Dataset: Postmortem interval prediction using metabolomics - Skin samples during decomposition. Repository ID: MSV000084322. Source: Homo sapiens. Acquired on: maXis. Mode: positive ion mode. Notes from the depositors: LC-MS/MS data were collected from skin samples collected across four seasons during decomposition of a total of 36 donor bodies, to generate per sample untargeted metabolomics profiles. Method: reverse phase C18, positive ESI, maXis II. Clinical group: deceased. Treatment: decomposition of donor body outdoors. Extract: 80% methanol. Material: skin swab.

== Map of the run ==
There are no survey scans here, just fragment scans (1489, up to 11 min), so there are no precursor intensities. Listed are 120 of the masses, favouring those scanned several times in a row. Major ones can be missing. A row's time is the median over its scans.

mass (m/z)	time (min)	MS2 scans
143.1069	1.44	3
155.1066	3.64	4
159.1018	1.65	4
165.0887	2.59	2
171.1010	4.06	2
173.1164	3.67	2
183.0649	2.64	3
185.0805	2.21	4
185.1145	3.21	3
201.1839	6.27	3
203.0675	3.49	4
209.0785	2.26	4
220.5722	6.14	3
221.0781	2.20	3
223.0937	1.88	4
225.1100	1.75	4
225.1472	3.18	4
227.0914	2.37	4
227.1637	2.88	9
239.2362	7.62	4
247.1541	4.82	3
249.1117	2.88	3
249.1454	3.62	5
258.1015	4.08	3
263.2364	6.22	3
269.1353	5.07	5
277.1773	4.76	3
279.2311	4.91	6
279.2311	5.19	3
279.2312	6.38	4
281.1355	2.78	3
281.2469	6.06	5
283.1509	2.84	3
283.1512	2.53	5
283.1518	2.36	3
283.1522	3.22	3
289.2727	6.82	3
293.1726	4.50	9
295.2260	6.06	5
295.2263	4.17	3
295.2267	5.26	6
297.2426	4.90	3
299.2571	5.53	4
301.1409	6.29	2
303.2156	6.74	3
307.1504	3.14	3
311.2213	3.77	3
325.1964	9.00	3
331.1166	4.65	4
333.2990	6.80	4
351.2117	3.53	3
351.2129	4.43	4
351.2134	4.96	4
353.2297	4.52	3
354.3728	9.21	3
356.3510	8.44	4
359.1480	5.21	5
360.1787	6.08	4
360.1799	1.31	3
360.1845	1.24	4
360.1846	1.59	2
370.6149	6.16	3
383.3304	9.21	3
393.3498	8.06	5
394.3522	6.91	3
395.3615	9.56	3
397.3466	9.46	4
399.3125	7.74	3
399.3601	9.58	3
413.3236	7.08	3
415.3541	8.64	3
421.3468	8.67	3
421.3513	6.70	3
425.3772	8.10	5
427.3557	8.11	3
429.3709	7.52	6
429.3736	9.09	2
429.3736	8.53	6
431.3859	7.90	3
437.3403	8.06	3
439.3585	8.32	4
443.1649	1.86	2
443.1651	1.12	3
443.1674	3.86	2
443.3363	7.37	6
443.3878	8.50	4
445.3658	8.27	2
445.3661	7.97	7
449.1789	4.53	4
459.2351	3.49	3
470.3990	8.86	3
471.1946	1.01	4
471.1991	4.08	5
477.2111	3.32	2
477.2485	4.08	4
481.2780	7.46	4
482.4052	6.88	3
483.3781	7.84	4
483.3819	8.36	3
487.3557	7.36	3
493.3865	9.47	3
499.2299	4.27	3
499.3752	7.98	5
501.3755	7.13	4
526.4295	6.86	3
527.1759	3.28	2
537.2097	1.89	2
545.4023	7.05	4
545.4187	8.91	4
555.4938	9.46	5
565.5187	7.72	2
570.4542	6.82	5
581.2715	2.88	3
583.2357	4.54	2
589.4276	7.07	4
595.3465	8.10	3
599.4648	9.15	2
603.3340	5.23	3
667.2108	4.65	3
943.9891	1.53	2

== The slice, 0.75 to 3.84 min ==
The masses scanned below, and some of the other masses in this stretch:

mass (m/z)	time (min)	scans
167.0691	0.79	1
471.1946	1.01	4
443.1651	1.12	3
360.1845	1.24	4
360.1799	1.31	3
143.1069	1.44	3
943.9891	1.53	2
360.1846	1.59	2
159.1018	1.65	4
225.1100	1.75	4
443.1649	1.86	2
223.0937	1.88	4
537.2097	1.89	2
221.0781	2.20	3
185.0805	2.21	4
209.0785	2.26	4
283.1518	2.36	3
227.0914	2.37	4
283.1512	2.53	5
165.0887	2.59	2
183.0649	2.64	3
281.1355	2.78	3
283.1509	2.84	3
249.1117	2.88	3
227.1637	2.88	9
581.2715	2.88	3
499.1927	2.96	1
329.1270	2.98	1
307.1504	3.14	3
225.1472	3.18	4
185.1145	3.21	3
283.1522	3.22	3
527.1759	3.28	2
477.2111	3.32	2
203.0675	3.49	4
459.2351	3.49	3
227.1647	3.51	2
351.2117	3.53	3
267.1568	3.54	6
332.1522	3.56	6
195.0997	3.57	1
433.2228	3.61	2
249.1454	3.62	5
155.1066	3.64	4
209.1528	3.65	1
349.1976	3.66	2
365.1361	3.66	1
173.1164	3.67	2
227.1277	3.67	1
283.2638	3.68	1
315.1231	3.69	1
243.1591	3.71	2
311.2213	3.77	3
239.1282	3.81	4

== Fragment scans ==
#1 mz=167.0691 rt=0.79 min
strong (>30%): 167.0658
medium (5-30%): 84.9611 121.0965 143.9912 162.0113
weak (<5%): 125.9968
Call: Ion formula probably C5H7N6O+. A better scan would help confirm this.

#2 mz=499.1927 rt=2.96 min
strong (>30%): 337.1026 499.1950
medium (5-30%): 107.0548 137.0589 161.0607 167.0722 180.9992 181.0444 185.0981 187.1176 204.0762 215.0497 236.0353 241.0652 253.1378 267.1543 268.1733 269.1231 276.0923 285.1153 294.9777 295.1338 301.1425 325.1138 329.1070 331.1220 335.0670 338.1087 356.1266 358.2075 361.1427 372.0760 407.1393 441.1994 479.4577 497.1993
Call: Ion formula probably C25H32NaO9+. This ion alone may not settle the call.
Assigned peaks: m/z 499.1950 C25H32NaO9+ precursor | m/z 337.1026 C18H18NaO5+ | m/z 269.1231 C10H21O8+ | m/z 267.1543 C13H24NaO4+ | m/z 185.0981 C13H13O+ | m/z 180.9992 C4H5O8+ | m/z 167.0722 C9H11O3+ | m/z 161.0607 C10H9O2+

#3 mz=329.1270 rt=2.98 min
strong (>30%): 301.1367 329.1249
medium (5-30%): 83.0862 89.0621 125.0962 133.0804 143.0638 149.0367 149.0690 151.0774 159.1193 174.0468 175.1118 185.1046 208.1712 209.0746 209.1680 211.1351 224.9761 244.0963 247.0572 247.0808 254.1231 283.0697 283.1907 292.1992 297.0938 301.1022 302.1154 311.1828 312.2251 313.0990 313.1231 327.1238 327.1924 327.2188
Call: Precursor loses HCN to 302.1154. By mass alone: 83.0862 C6H11+. No formula scored well. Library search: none.

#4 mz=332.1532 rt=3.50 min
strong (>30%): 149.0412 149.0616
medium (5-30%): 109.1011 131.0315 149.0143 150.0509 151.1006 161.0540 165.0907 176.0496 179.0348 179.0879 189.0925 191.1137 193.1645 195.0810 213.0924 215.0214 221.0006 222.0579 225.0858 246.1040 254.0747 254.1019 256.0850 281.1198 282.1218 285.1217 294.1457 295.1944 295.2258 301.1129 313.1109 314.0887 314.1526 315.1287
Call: Precursor loses NH3 to 315.1287, CH5N to 301.1129. No formula scored well. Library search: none.

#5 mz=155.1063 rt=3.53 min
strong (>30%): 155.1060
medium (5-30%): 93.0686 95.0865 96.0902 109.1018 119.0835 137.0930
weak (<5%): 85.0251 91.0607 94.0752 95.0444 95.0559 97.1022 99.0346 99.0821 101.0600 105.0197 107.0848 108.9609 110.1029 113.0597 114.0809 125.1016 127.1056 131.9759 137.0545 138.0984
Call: C9H15O2+; most likely C9H14O2 as [M+H]+. No structure assigned. Likely class: Lactones. A better scan would help confirm this.
Assigned peaks: m/z 155.1060 C9H15O2+ precursor | m/z 113.0597 C6H9O2+ | m/z 109.1018 C8H13+ | m/z 107.0848 C8H11+ | m/z 101.0600 C5H9O2+ | m/z 99.0821 C6H11O+ | m/z 97.1022 C7H13+ | m/z 95.0865 C7H11+ | m/z 93.0686 C7H9+
Possible structures for C9H14O2 [M+H]+ (probability): 5-pent-1-enyloxolan-2-one, CCCC=CC1CCC(=O)O1 0.14 | 5-(3-methylbut-1-enyl)oxolan-2-one, CC(C)C=CC1CCC(=O)O1 0.03 | something else 0.83

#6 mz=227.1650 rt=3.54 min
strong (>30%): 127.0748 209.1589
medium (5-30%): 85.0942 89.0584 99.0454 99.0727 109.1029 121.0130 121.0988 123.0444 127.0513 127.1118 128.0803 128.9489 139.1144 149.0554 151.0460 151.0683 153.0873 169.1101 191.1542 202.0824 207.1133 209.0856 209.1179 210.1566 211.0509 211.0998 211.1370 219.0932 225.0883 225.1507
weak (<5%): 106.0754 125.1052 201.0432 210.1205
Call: Ion formula probably C13H23O3+. A better scan would help confirm this. Some main peaks are unassigned, so the spectrum may be mixed.

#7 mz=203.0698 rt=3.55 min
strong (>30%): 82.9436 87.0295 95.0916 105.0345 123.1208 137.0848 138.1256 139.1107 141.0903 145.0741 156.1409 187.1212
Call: Ion formula probably C10H12NaO3+. This ion alone may not settle the call. Some main peaks are unassigned, so the spectrum may be mixed.

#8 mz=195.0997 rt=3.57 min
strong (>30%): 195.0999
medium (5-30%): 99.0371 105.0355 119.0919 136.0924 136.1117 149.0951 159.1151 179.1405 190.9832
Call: Ion formula probably C11H15O3+. A better scan would help confirm this.

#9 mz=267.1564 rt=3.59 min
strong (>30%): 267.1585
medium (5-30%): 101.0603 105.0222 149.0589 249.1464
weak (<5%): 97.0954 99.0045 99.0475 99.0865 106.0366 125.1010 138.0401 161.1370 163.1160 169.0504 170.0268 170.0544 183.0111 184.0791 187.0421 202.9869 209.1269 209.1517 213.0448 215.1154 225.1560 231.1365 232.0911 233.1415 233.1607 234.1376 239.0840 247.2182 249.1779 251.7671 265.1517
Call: The ion is C15H23O4+. A better scan would help confirm this.

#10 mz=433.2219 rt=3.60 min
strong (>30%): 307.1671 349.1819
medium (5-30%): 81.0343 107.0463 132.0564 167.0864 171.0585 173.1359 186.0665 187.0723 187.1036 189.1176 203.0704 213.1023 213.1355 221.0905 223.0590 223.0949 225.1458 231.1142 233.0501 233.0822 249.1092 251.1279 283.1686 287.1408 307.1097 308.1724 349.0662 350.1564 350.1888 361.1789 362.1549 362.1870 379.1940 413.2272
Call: C24H33O7+; most likely C24H32O7 as [M+H]+. No structure assigned. A better scan would help confirm this.
Assigned peaks: m/z 379.1940 C24H27O4+ | m/z 361.1789 C24H25O3+ | m/z 349.1819 C23H25O3+ | m/z 307.1671 C21H23O2+ | m/z 287.1408 C21H19O+ | m/z 283.1686 C19H23O2+ | m/z 251.1279 C14H19O4+ | m/z 233.0822 C13H13O4+ | m/z 223.0949 C12H15O4+ | m/z 223.0590 C11H11O5+ | m/z 203.0704 C12H11O3+ | m/z 167.0864 C13H11+ | m/z 81.0343 C5H5O+

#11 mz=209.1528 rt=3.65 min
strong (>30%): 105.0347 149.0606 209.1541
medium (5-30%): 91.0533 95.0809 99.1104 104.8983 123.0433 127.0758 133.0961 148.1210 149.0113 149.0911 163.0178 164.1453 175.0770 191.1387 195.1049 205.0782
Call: Ion formula probably C13H21O2+. A better scan would help confirm this.

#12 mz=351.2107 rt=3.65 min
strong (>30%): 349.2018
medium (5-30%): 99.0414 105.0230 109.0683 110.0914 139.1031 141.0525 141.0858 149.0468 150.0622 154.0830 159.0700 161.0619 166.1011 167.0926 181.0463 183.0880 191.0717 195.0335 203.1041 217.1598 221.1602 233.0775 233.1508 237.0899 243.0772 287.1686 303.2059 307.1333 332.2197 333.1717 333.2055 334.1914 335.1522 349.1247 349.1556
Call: Ion formula probably C18H32NaO5+. A better scan would help confirm this.

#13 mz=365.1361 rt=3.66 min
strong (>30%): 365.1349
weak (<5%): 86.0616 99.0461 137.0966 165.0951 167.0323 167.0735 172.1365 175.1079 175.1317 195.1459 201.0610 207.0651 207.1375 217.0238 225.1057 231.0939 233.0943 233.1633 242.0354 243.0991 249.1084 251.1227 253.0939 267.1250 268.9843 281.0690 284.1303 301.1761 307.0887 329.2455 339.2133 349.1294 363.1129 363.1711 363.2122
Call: Precursor loses C5H8O4 to 233.0943. By mass alone: 86.0616 C4H8NO+. No formula scored well. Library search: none.

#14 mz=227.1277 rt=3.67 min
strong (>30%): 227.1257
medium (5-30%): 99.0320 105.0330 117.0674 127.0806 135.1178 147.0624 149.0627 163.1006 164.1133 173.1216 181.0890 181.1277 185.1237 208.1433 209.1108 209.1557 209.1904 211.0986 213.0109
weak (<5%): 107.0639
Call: The ion is C12H19O4+. A better scan would help confirm this.

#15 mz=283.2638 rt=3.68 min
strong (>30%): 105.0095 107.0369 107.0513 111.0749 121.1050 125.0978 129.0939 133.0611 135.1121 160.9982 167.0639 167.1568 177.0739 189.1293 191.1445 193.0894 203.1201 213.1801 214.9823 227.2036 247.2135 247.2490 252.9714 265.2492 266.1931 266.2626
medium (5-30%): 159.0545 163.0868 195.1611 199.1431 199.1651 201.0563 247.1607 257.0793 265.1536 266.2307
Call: Ion formula probably C18H35O2+. Some main peaks are unassigned, so the spectrum may be mixed.

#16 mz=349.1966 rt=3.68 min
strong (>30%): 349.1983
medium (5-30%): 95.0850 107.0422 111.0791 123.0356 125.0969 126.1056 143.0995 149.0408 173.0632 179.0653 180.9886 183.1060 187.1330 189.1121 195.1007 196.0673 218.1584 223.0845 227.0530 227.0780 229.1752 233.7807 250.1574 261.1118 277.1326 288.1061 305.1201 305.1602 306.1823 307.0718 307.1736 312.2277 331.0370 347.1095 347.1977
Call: Ion formula probably C18H30NaO5+. The call may need more than this one scan.

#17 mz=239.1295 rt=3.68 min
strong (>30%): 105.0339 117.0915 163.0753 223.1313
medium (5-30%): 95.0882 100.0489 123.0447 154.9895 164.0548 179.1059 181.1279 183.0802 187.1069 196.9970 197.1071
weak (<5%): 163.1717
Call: C13H19O4+; most likely C13H18O4 as [M+H]+. No structure assigned. Likely class: Benzene and substituted derivatives. A better scan would help confirm this.
Assigned peaks: m/z 179.1059 C11H15O2+ | m/z 163.0753 C10H11O2+ | m/z 123.0447 C7H7O2+ | m/z 117.0915 C6H13O2+ | m/z 105.0339 C7H5O+

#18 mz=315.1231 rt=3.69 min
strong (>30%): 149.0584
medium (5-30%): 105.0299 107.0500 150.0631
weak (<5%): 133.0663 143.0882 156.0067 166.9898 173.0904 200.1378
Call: Likely Diethylene glycol dibenzoate, O=C(OCCOCCOC(=O)c1ccccc1)c1ccccc1 (C18H18O5, [M+H]+). A better scan would help confirm this.
Assigned peaks: m/z 149.0584 C9H9O2+ | m/z 107.0500 C7H7O+
Possible structures for C18H18O5 [M+H]+ (probability): Diethylene glycol dibenzoate, O=C(OCCOCCOC(=O)c1ccccc1)c1ccccc1 0.87 | something else 0.13

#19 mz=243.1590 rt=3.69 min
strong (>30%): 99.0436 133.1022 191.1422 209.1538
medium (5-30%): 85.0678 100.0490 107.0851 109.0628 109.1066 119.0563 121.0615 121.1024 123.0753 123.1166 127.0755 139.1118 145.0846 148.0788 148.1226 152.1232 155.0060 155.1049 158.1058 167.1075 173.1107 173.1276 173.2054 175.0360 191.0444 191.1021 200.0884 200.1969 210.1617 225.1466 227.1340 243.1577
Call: Ion formula probably C13H23O4+. A better scan would help confirm this.

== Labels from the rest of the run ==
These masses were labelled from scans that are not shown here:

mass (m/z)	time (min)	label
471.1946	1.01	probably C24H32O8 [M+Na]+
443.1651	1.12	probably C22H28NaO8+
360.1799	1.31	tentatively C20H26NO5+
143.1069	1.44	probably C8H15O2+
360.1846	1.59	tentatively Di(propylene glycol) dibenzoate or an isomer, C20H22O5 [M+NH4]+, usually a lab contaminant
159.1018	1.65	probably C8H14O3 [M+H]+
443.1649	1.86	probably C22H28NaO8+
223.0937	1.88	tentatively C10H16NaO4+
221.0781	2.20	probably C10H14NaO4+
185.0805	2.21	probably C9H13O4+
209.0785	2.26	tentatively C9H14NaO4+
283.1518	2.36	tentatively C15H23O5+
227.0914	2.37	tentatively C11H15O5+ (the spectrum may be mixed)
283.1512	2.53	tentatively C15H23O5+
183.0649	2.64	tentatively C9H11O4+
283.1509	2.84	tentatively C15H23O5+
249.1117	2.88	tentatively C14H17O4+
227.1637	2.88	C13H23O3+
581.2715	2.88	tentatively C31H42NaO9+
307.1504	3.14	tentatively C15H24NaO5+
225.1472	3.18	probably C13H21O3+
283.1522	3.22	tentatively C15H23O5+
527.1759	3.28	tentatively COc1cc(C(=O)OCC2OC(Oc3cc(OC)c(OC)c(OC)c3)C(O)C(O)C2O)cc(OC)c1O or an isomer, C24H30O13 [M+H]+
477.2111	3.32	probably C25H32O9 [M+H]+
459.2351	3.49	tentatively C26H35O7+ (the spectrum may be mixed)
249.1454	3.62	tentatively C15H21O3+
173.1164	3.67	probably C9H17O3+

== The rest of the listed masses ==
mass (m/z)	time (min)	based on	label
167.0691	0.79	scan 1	tentatively C5H7N6O+
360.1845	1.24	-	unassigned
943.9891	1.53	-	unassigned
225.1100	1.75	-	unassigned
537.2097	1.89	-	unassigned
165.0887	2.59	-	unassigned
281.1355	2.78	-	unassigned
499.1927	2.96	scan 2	tentatively C25H32NaO9+
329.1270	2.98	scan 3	unassigned
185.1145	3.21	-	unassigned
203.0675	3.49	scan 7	tentatively C10H12NaO3+ (the spectrum may be mixed)
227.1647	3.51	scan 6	tentatively C13H23O3+ (the spectrum may be mixed)
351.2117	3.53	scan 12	tentatively C18H32NaO5+
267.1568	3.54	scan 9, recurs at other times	probably C15H23O4+ (perhaps background, or a peak's tail)
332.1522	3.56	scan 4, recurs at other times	unassigned (perhaps background, or a peak's tail)
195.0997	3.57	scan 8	tentatively C11H15O3+
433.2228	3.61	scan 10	probably C24H32O7 [M+H]+
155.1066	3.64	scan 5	probably C9H14O2 [M+H]+
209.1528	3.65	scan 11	tentatively C13H21O2+
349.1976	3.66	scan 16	tentatively C18H30NaO5+
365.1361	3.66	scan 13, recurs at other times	unassigned (perhaps background, or a peak's tail)
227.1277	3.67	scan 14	probably C12H19O4+
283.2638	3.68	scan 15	tentatively C18H35O2+ (the spectrum may be mixed)
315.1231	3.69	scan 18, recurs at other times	likely Diethylene glycol dibenzoate, C18H18O5 [M+H]+, usually a lab contaminant (perhaps background, or a peak's tail)
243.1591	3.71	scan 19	tentatively C13H23O4+
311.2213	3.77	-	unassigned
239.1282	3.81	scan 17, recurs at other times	probably C13H18O4 [M+H]+ (perhaps background, or a peak's tail)